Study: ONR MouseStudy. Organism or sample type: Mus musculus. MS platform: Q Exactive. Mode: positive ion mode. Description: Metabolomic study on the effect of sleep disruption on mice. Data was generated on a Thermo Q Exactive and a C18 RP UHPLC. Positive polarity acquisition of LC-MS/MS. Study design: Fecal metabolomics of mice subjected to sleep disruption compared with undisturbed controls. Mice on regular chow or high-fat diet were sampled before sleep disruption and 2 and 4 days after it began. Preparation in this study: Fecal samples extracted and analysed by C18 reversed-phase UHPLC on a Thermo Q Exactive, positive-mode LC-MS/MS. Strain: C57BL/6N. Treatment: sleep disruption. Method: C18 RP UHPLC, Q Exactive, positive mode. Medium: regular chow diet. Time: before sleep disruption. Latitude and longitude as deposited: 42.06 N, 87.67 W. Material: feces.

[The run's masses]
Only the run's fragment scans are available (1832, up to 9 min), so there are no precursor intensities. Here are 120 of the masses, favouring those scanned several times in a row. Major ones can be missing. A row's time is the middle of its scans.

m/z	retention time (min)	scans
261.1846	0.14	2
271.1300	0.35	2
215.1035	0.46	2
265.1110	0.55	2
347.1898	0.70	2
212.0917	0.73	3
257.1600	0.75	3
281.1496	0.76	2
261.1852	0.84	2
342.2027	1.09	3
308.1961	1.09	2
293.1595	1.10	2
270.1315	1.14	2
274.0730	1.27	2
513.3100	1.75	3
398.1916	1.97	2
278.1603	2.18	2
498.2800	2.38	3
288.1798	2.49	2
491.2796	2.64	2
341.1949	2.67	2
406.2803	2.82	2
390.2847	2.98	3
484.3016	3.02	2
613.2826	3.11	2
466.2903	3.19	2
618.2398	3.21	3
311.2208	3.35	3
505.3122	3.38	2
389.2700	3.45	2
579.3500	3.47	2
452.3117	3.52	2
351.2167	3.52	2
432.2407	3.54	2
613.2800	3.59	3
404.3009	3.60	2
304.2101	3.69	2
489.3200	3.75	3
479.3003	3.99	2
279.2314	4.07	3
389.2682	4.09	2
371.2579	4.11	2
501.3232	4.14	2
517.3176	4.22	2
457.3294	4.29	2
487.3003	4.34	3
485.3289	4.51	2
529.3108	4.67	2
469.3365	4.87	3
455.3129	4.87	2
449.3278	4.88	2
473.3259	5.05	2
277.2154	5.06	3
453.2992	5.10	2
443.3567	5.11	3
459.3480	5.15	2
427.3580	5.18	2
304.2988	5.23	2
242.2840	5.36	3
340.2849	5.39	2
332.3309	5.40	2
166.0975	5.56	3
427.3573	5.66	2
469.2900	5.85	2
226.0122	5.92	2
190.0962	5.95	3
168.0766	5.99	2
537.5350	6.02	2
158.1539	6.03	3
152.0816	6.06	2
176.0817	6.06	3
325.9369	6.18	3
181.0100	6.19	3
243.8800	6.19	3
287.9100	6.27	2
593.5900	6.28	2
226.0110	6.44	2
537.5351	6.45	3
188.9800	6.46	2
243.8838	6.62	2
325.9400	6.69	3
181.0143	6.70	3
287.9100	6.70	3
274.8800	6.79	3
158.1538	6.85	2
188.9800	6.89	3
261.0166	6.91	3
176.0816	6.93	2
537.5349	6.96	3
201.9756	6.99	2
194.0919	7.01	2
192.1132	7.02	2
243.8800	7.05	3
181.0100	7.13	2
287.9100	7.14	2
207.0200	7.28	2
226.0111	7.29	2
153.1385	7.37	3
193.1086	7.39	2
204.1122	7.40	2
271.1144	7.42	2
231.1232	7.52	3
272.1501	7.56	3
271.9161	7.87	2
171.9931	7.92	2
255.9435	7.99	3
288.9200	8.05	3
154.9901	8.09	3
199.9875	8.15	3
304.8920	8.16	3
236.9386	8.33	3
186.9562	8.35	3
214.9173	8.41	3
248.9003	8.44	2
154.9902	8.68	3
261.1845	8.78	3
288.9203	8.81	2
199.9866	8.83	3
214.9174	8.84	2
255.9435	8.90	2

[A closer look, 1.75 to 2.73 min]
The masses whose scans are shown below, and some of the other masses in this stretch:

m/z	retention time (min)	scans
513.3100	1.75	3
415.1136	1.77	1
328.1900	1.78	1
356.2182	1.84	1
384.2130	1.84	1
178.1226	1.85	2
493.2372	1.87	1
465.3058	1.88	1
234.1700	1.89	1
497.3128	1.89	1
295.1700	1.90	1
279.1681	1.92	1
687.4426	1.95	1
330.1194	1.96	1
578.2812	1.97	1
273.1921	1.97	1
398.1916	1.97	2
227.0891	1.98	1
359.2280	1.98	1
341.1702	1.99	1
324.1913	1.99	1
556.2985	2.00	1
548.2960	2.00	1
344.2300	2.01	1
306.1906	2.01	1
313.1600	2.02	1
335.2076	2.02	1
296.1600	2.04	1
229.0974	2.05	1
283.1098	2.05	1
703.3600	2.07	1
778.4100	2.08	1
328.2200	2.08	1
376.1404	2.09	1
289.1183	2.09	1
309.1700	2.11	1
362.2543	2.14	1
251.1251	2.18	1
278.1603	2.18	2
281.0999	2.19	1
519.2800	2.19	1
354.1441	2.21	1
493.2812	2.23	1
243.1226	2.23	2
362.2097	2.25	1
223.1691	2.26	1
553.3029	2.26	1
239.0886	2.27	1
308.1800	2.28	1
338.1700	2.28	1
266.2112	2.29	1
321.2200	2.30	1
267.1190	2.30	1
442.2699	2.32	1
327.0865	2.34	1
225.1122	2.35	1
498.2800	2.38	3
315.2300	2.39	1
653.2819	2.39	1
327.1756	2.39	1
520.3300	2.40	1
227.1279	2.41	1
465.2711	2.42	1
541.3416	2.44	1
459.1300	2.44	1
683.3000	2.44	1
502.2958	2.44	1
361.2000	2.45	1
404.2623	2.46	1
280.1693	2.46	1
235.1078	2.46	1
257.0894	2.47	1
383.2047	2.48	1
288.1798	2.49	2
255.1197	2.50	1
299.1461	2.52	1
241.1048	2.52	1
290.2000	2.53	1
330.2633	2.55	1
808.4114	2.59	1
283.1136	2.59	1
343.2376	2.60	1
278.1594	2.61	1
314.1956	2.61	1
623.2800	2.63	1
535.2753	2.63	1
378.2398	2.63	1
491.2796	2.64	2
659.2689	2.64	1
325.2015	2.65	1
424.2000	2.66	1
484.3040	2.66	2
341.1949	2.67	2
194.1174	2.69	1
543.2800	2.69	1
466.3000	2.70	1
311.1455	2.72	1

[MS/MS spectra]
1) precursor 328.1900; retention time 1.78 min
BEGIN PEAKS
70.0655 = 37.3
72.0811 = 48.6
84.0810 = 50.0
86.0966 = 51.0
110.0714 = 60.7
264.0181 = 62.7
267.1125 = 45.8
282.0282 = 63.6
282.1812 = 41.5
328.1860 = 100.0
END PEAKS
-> Small ions: 86.0966 C5H12N+, 84.0810 C5H10N+, 72.0811 C4H10N+, 70.0655 C4H8N+.

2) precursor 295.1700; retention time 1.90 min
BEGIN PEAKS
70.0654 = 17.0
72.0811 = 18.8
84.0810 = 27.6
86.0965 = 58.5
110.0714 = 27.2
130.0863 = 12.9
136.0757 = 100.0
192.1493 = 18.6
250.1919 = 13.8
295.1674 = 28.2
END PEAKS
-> Small ions: 86.0965 C5H12N+, 84.0810 C5H10N+, 72.0811 C4H10N+, 70.0654 C4H8N+.

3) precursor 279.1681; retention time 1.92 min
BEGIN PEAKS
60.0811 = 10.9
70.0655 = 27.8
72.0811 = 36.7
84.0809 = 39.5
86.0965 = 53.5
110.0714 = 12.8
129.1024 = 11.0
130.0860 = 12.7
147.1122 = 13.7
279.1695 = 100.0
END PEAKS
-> Ion formula probably C15H23N2O3+. Confidence 0.70.
Annotated peaks: m/z 60.0811 C3H10N+; m/z 70.0655 C4H8N+; m/z 72.0811 C4H10N+; m/z 84.0809 C5H10N+; m/z 86.0965 C5H12N+; m/z 129.1024 C6H13N2O+; m/z 130.0860 C6H12NO2+; m/z 147.1122 C6H15N2O2+; m/z 279.1695 precursor

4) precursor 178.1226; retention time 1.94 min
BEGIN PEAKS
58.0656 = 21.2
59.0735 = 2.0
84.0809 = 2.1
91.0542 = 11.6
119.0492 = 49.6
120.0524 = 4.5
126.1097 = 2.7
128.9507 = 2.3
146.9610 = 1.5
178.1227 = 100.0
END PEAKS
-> Ion formula C11H16NO+; adduct and structure open. Confidence 1.00. Class: Benzene and substituted derivatives.
Possible structures for C11H16NO [M]+ (probability): (3-formylphenyl)methyl-trimethylazanium, C[N+](C)(C)Cc1cccc(C=O)c1: 0.34; (2-formylphenyl)methyl-trimethylazanium, C[N+](C)(C)Cc1ccccc1C=O: 0.27; trimethyl(phenacyl)azanium, C[N+](C)(C)CC(=O)c1ccccc1: 0.16; (4-formylphenyl)methyl-trimethylazanium, C[N+](C)(C)Cc1ccc(C=O)cc1: 0.04; other: 0.19
Annotated peaks: m/z 58.0656 C3H8N+; m/z 84.0809 C5H10N+ (loss of C6H6O); m/z 91.0542 C7H7+ (loss of C4H9NO); m/z 119.0492 C8H7O+ (loss of C3H9N); m/z 178.1227 precursor

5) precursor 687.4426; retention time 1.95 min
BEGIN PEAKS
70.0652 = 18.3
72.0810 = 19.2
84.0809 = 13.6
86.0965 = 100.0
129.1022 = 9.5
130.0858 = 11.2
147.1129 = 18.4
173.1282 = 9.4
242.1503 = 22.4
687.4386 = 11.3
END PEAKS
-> Ion formula probably C31H59N8O9+. Confidence 0.66.
Annotated peaks: m/z 70.0652 C4H8N+; m/z 72.0810 C4H10N+; m/z 84.0809 C5H10N+; m/z 86.0965 C5H12N+; m/z 129.1022 C6H13N2O+; m/z 130.0858 C6H12NO2+; m/z 147.1129 C6H15N2O2+; m/z 173.1282 C8H17N2O2+; m/z 242.1503 C11H20N3O3+; m/z 687.4386 precursor

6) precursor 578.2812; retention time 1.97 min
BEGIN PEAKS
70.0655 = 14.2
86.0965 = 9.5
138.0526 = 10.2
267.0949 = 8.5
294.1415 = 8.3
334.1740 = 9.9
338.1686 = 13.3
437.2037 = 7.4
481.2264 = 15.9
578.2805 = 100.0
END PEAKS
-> Likely formula C25H41N5O9 ([M+Na]+, ion C25H41N5NaO9+). Confidence 0.90.
Annotated peaks: m/z 70.0655 C4H8N+; m/z 86.0965 C5H12N+; m/z 138.0526 C5H9NNaO2+; m/z 578.2805 precursor

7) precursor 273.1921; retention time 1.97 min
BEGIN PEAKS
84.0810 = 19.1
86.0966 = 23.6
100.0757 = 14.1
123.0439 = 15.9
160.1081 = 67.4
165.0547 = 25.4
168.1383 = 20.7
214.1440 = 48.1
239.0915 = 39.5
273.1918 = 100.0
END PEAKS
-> Likely formula C12H24N4O3 ([M+H]+, ion C12H25N4O3+). Confidence 0.98. Class: Carboxylic acids and derivatives.
Possible structures for C12H24N4O3 [M+H]+ (probability): CCC(C)C(NC(=O)CCCCNC(=N)N)C(=O)O (in silico): 0.15; CC(C)CC(NC(=O)CCCCNC(=N)N)C(=O)O (in silico): 0.03; other: 0.82
Annotated peaks: m/z 84.0810 C5H10N+; m/z 86.0966 C5H12N+; m/z 100.0757 C5H10NO+; m/z 123.0439 C7H7O2+; m/z 160.1081 C6H14N3O2+; m/z 168.1383 C10H18NO+; m/z 214.1440 C11H20NO3+ (loss of CH5N3); m/z 273.1918 precursor

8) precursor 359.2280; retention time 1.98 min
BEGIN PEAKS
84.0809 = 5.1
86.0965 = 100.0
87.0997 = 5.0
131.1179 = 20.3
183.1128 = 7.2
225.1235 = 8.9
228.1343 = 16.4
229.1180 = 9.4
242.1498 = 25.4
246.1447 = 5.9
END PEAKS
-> Likely formula C16H30N4O5 ([M+H]+, ion C16H31N4O5+). Confidence 0.98. Class: Carboxylic acids and derivatives.
Possible structures for C16H30N4O5 [M+H]+ (probability): Ile-Gln-Val, CCC(C)C(N)C(=O)NC(CCC(N)=O)C(=O)NC(C(=O)O)C(C)C: 0.19; Leu-Gln-Val, CC(C)CC(N)C(=O)NC(CCC(N)=O)C(=O)NC(C(=O)O)C(C)C: 0.11; other: 0.70
Annotated peaks: m/z 84.0809 C5H10N+; m/z 86.0965 C5H12N+; m/z 131.1179 C6H15N2O+; m/z 183.1128 C9H15N2O2+; m/z 225.1235 C11H17N2O3+; m/z 228.1343 C10H18N3O3+; m/z 229.1180 C10H17N2O4+; m/z 242.1498 C11H20N3O3+; m/z 246.1447 C10H20N3O4+

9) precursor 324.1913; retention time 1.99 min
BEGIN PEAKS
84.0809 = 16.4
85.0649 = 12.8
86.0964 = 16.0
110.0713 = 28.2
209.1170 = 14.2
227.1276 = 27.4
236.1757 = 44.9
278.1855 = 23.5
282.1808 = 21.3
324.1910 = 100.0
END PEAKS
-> Formula C16H25N3O4 ([M+H]+), rings plus double bonds: 6. No structure assigned.
Annotated peaks: m/z 84.0809 C5H10N+; m/z 85.0649 C5H9O+; m/z 86.0964 C5H12N+; m/z 110.0713 C5H8N3+; m/z 209.1170 C12H17O3+; m/z 227.1276 C12H19O4+ (loss of C4H7N3); m/z 236.1757 C13H22N3O+ (loss of C3H4O3); m/z 278.1855 C15H24N3O2+ (loss of CH2O2); m/z 282.1808 C14H24N3O3+ (loss of C2H2O); m/z 324.1910 precursor

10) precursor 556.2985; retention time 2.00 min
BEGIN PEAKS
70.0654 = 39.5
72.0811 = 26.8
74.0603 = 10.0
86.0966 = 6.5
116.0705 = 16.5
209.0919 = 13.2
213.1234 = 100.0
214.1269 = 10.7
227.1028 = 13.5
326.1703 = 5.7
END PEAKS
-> Appears at about the same time as scan 6, and the two masses fit one molecule, C25H41N5O9, as [M+Na]+ there and [M+H]+ here. The ion is then C25H42N5O9+.
Possible structures for C25H41N5O9 [M+H]+ (probability): CC(=O)NC(C(=O)NC(C(=O)NC(C(=O)N1CCCC1C(=O)N1CCCC1C(=O)O)C(C)C)C(C)O)C(C)O (in silico): 0.20; other: 0.80
Annotated peaks: m/z 70.0654 C4H8N+; m/z 72.0811 C4H10N+; m/z 74.0603 C3H8NO+; m/z 86.0966 C5H12N+; m/z 116.0705 C5H10NO2+; m/z 209.0919 C10H13N2O3+; m/z 213.1234 C10H17N2O3+; m/z 227.1028 C10H15N2O4+; m/z 326.1703 C15H24N3O5+

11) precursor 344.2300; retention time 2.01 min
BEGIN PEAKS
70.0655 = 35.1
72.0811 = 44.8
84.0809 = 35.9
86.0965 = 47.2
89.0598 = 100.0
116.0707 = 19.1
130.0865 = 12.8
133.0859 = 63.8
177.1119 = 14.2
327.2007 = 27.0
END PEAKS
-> Ion formula probably C14H34NO8+. Confidence 0.57.
Annotated peaks: m/z 89.0598 C4H9O2+; m/z 133.0859 C6H13O3+; m/z 177.1119 C8H17O4+; m/z 327.2007 C14H31O8+ (loss of NH3)

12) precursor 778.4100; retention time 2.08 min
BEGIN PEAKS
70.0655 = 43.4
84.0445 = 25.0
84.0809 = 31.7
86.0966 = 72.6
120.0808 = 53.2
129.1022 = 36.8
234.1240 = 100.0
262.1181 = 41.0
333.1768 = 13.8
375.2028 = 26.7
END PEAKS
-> Likely formula C35H55N9O11 ([M+H]+, ion C35H56N9O11+). Confidence 0.73.
Annotated peaks: m/z 70.0655 C4H8N+; m/z 84.0445 C4H6NO+; m/z 84.0809 C5H10N+; m/z 86.0966 C5H12N+; m/z 120.0808 C8H10N+; m/z 129.1022 C6H13N2O+; m/z 234.1240 C12H16N3O2+; m/z 262.1181 C13H16N3O3+

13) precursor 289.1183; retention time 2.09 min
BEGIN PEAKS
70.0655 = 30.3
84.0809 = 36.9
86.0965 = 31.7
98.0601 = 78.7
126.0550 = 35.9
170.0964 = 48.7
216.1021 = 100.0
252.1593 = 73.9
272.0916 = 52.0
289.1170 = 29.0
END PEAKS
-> Ion formula probably C15H17N2O4+. Confidence 0.70.
Annotated peaks: m/z 70.0655 C4H8N+; m/z 84.0809 C5H10N+; m/z 86.0965 C5H12N+; m/z 98.0601 C5H8NO+; m/z 126.0550 C6H8NO2+; m/z 170.0964 C12H12N+; m/z 216.1021 C13H14NO2+ (loss of C2H3NO2); m/z 272.0916 C15H14NO4+ (loss of NH3); m/z 289.1170 precursor

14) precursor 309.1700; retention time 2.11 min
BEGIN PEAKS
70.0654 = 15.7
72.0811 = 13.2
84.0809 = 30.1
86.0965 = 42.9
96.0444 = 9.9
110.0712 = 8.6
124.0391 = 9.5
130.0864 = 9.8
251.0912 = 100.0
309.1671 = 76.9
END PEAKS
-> Small ions: 86.0965 C5H12N+, 84.0809 C5H10N+, 72.0811 C4H10N+, 70.0654 C4H8N+.

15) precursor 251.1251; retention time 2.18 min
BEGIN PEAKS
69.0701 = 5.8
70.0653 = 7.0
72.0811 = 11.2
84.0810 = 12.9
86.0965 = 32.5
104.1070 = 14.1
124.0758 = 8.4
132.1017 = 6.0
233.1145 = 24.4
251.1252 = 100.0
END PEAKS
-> Neutral losses: H2O to 233.1145. Small ions: 104.1070 C5H14NO+, 86.0965 C5H12N+, 84.0810 C5H10N+, 72.0811 C4H10N+, 70.0653 C4H8N+, 69.0701 C5H9+.

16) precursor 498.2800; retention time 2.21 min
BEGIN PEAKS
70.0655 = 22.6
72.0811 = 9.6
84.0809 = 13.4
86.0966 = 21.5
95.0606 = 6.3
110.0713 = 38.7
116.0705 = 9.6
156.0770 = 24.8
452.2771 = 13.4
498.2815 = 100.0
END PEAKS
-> Neutral losses: CH2O2 to 452.2771. Formula candidates: C24H40N3O8+ 0.54. The first would be C24H39N3O8 as [M+H]+. Under C24H40N3O8+: fragments: 452.2771 C23H38N3O6+, 156.0770 C6H10N3O2+, 116.0705 C5H10NO2+, 110.0713 C5H8N3+, 95.0606 C5H7N2+, 86.0966 C5H12N+, 84.0809 C5H10N+, 72.0811 C4H10N+, 70.0655 C4H8N+.

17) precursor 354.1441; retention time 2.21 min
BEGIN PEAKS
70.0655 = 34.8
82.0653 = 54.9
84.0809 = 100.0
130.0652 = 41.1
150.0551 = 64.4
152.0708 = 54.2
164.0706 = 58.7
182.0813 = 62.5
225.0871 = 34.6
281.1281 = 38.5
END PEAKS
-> [M+H]+ of C19H19N3O4; best candidate, uncertain: Cc1ncc(CO)c(C2NC(C(=O)O)Cc3c2[nH]c2ccccc32)c1O. Confidence 0.52.
Possible structures for C19H19N3O4 [M+H]+ (probability): Cc1ncc(CO)c(C2NC(C(=O)O)Cc3c2[nH]c2ccccc32)c1O: 0.52; other: 0.48
Annotated peaks: m/z 70.0655 C4H8N+; m/z 82.0653 C5H8N+; m/z 84.0809 C5H10N+; m/z 130.0652 C9H8N+; m/z 150.0551 C8H8NO2+; m/z 152.0708 C8H10NO2+; m/z 164.0706 C9H10NO2+; m/z 182.0813 C9H12NO3+; m/z 225.0871 C10H13N2O4+; m/z 281.1281 C17H17N2O2+ (loss of C2H3NO2)

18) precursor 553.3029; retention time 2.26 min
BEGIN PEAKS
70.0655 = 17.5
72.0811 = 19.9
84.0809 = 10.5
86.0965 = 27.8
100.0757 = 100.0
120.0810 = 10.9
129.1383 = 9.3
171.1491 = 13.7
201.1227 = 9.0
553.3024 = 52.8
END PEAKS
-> Small ions: 129.1383 C7H17N2+, 120.0810 C8H10N+, 86.0965 C5H12N+, 84.0809 C5H10N+, 72.0811 C4H10N+, 70.0655 C4H8N+.

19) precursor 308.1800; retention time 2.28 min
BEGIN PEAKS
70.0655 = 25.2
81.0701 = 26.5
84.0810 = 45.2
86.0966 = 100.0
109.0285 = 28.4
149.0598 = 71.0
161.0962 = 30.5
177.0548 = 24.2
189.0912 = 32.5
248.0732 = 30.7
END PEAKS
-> Small ions: 86.0966 C5H12N+, 84.0810 C5H10N+, 81.0701 C6H9+, 70.0655 C4H8N+.

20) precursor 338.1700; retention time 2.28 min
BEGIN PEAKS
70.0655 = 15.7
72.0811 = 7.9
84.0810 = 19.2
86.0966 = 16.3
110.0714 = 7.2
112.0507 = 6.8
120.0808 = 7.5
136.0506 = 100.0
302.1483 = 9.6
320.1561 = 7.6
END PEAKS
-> Ion formula probably C16H24N3O5+. Confidence 0.52.
Annotated peaks: m/z 70.0655 C4H8N+; m/z 72.0811 C4H10N+; m/z 84.0810 C5H10N+; m/z 86.0966 C5H12N+; m/z 110.0714 C5H8N3+; m/z 112.0507 C4H6N3O+; m/z 120.0808 C8H10N+; m/z 136.0506 C6H6N3O+; m/z 302.1483 C16H20N3O3+ (loss of 2 H2O)

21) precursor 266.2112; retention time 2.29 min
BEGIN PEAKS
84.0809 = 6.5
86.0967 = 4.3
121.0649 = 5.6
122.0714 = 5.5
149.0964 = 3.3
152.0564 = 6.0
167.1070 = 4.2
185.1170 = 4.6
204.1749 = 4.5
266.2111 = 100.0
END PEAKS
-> Ion formula probably C16H28NO2+. Confidence 0.53.
Annotated peaks: m/z 84.0809 C5H10N+; m/z 86.0967 C5H12N+; m/z 121.0649 C8H9O+; m/z 149.0964 C10H13O+; m/z 167.1070 C10H15O2+ (loss of C6H13N); m/z 204.1749 C14H22N+ (loss of C2H6O2); m/z 266.2111 precursor

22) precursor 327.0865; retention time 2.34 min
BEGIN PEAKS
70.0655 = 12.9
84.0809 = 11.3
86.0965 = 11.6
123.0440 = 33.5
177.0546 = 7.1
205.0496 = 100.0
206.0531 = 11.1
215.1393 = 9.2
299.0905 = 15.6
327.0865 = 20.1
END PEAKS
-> Small ions: 86.0965 C5H12N+, 84.0809 C5H10N+, 70.0655 C4H8N+.

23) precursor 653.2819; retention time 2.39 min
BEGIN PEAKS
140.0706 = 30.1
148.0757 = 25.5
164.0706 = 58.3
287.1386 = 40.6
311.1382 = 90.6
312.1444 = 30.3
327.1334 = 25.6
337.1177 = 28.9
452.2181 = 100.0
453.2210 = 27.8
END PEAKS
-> No confident match or formula.

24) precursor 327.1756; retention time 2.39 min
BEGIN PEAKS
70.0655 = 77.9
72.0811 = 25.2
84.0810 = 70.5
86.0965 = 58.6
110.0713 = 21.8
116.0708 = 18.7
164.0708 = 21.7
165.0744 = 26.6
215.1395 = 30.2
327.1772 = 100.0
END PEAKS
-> Small ions: 116.0708 C5H10NO2+, 86.0965 C5H12N+, 84.0810 C5H10N+, 72.0811 C4H10N+, 70.0655 C4H8N+. Formula candidates: C12H27N2O8+ 0.09.

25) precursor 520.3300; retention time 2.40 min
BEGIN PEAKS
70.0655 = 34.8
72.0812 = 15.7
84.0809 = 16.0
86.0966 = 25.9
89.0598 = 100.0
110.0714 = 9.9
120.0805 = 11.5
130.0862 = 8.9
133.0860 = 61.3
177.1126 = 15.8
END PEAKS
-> Ion formula probably C22H50NO12+. Confidence 0.81. Class: Organooxygen compounds.
Annotated peaks: m/z 89.0598 C4H9O2+; m/z 133.0860 C6H13O3+; m/z 177.1126 C8H17O4+

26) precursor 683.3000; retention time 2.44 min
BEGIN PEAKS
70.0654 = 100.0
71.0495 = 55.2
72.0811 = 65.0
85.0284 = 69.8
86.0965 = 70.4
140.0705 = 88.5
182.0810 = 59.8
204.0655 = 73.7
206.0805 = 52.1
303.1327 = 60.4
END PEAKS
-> Small ions: 86.0965 C5H12N+, 85.0284 C4H5O2+, 72.0811 C4H10N+, 70.0654 C4H8N+.

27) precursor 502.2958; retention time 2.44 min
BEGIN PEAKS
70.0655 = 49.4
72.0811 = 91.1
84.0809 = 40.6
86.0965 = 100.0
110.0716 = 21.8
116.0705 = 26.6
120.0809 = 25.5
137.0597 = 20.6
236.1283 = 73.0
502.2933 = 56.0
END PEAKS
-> Small ions: 120.0809 C8H10N+, 116.0705 C5H10NO2+, 86.0965 C5H12N+, 84.0809 C5H10N+, 72.0811 C4H10N+, 70.0655 C4H8N+. Formula candidates: C24H44N3O6S+ 0.10.

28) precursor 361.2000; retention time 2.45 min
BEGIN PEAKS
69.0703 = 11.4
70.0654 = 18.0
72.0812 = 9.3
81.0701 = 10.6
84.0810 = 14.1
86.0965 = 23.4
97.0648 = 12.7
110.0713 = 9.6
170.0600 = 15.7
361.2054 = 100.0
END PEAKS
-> Small ions: 86.0965 C5H12N+, 84.0810 C5H10N+, 81.0701 C6H9+, 72.0812 C4H10N+, 70.0654 C4H8N+, 69.0703 C5H9+.

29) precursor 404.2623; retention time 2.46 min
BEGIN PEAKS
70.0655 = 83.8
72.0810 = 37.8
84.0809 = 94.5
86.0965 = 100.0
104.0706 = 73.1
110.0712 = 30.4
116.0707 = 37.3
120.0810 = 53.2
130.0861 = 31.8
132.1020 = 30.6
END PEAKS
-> Small ions: 120.0810 C8H10N+, 116.0707 C5H10NO2+, 104.0706 C4H10NO2+, 86.0965 C5H12N+, 84.0809 C5H10N+, 72.0810 C4H10N+, 70.0655 C4H8N+. Formula candidates: C20H38NO7+ 0.23.

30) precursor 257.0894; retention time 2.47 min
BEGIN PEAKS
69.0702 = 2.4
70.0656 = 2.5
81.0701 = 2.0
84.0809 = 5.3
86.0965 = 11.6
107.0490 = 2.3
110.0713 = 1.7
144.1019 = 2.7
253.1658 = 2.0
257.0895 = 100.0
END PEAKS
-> Ion formula C12H14N2NaO3+; adduct and structure open. Another ion of the same compound would help confirm this. Confidence 0.98.
Annotated peaks: m/z 69.0702 C5H9+; m/z 70.0656 C4H8N+; m/z 81.0701 C6H9+; m/z 84.0809 C5H10N+; m/z 107.0490 C7H7O+; m/z 257.0895 precursor

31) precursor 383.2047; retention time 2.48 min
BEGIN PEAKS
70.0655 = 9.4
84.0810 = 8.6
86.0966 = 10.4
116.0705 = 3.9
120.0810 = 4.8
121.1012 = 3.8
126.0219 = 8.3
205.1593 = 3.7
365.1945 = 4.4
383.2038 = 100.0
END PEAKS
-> Neutral losses: H2O to 365.1945. Small ions: 120.0810 C8H10N+, 116.0705 C5H10NO2+, 86.0966 C5H12N+, 84.0810 C5H10N+, 70.0655 C4H8N+. Formula candidates: C14H32N4O6P+ 0.15.

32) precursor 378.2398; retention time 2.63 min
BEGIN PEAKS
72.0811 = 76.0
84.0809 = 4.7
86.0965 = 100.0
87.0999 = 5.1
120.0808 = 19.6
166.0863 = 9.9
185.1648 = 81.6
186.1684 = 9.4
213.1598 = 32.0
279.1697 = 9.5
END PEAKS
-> Tentatively Val-Ile-Phe, CCC(C)C(NC(=O)C(N)C(C)C)C(=O)NC(Cc1ccccc1)C(=O)O or a related isomer (C20H31N3O4, [M+H]+). Confidence 0.52.
Annotated peaks: m/z 72.0811 C4H10N+; m/z 84.0809 C5H10N+; m/z 86.0965 C5H12N+; m/z 120.0808 C8H10N+; m/z 166.0863 C9H12NO2+; m/z 185.1648 C10H21N2O+; m/z 213.1598 C11H21N2O2+; m/z 279.1697 C15H23N2O3+ (loss of C5H9NO)

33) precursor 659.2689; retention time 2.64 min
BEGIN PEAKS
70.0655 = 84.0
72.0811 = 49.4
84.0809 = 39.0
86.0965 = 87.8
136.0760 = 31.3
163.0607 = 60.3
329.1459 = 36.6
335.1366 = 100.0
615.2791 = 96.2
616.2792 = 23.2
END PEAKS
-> Likely formula C33H40N4O9 ([M+Na]+, ion C33H40N4NaO9+). Another ion of the same compound would help confirm this. Confidence 0.84.
Annotated peaks: m/z 70.0655 C4H8N+; m/z 72.0811 C4H10N+; m/z 84.0809 C5H10N+; m/z 86.0965 C5H12N+; m/z 136.0760 C8H10NO+; m/z 615.2791 C32H40N4NaO7+ (loss of CO2)

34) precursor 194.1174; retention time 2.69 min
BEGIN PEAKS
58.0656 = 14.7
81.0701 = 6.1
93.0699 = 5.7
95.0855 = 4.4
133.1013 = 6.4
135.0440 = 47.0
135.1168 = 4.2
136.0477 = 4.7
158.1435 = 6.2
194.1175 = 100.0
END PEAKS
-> Ion formula C11H16NO2+; adduct and structure open. Confidence 1.00.
Annotated peaks: m/z 58.0656 C3H8N+; m/z 81.0701 C6H9+; m/z 93.0699 C7H9+; m/z 95.0855 C7H11+ (loss of C4H5NO2); m/z 133.1013 C10H13+ (loss of CH3NO2); m/z 135.0440 C8H7O2+ (loss of C3H9N); m/z 135.1168 C10H15+ (loss of CHNO2); m/z 194.1175 precursor

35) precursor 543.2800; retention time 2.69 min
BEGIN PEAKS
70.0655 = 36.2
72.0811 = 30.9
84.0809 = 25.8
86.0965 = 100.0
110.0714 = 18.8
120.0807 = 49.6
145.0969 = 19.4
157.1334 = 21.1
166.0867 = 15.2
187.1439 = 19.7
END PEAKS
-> Small ions: 145.0969 C6H13N2O2+, 120.0807 C8H10N+, 86.0965 C5H12N+, 84.0809 C5H10N+, 72.0811 C4H10N+, 70.0655 C4H8N+.

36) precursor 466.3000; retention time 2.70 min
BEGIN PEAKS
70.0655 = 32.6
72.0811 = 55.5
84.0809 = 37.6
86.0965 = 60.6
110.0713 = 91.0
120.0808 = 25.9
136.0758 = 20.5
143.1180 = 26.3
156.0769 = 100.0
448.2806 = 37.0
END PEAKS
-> Small ions: 120.0808 C8H10N+, 86.0965 C5H12N+, 84.0809 C5H10N+, 72.0811 C4H10N+, 70.0655 C4H8N+.

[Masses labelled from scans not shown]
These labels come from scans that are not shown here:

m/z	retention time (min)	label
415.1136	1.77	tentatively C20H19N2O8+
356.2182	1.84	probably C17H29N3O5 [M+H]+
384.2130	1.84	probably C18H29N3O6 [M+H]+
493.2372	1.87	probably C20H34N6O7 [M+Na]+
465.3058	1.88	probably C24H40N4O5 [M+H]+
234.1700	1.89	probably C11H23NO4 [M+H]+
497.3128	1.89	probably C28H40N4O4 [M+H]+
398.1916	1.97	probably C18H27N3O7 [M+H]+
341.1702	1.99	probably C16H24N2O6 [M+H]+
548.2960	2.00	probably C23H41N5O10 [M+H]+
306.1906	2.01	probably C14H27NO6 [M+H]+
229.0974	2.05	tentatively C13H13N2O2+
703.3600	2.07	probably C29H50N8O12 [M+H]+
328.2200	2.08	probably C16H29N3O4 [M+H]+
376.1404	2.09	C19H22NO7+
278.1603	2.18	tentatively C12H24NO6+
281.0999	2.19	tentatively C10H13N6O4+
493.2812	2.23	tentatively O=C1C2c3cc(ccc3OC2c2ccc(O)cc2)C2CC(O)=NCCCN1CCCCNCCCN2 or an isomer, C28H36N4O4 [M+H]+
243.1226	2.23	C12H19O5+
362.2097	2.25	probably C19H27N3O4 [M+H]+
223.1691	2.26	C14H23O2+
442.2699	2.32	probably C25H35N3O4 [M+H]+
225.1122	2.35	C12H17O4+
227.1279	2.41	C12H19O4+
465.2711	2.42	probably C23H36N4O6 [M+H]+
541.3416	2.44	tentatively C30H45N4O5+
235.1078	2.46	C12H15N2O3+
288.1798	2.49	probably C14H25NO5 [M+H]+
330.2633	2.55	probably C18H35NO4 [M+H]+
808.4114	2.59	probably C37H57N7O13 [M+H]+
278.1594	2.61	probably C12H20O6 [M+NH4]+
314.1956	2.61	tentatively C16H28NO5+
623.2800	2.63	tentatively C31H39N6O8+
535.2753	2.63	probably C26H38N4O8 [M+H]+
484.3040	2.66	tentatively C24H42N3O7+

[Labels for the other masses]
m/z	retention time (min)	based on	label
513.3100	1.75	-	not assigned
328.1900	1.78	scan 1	not assigned
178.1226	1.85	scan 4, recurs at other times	C11H16NO+ (perhaps background, or a peak's tail)
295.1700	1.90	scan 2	not assigned
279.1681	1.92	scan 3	tentatively C15H23N2O3+
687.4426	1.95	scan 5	tentatively C31H59N8O9+
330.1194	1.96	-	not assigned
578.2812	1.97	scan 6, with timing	probably [M+Na]+ of the molecule that gives 556.2985 (C25H41N5O9)
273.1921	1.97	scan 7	probably C12H24N4O3 [M+H]+
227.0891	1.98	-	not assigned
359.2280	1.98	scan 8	probably C16H30N4O5 [M+H]+
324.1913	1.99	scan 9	probably C16H25N3O4 [M+H]+
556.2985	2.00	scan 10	probably C25H41N5O9 [M+H]+
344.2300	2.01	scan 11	tentatively C14H34NO8+
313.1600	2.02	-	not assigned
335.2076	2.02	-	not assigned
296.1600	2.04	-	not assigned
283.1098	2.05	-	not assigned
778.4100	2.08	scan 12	probably C35H55N9O11 [M+H]+
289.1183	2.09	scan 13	tentatively C15H17N2O4+
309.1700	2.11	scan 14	not assigned
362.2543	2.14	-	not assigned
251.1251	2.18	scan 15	not assigned
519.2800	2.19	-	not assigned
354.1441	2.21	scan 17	tentatively Cc1ncc(CO)c(C2NC(C(=O)O)Cc3c2[nH]c2ccccc32)c1O, C19H19N3O4 [M+H]+
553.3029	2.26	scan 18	not assigned
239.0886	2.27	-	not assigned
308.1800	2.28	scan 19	not assigned
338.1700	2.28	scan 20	tentatively C16H24N3O5+
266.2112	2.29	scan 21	tentatively C16H28NO2+
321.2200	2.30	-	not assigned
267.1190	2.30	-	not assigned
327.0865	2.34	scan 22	not assigned
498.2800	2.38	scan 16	not assigned
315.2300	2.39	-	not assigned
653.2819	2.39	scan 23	not assigned
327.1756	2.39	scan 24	not assigned
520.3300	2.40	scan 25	tentatively C22H50NO12+
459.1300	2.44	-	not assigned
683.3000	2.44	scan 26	not assigned
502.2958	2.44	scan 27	not assigned
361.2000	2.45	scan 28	not assigned
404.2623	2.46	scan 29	not assigned
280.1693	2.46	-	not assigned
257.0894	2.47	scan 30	probably C12H14N2NaO3+
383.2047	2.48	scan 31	not assigned
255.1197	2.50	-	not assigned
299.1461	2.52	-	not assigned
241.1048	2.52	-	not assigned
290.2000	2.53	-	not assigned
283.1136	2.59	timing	probably [M+Na]+ of the molecule that gives 278.1594 (C12H20O6)
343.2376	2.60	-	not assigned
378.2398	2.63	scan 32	tentatively Val-Ile-Phe or an isomer, C20H31N3O4 [M+H]+
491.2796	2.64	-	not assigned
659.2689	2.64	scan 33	probably C33H40N4O9 [M+Na]+
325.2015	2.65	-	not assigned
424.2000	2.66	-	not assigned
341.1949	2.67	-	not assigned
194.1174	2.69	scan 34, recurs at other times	C11H16NO2+ (perhaps background, or a peak's tail)
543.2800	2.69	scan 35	not assigned
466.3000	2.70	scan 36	not assigned
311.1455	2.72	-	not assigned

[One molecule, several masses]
- At 2.00 min, 2 masses probably come from one molecule, C25H41N5O9: 556.2985 [M+H]+ and 578.2812 [M+Na]+.
- At 2.61 min, 2 masses probably come from one molecule, C12H20O6: 278.1594 [M+NH4]+ and 283.1136 [M+Na]+.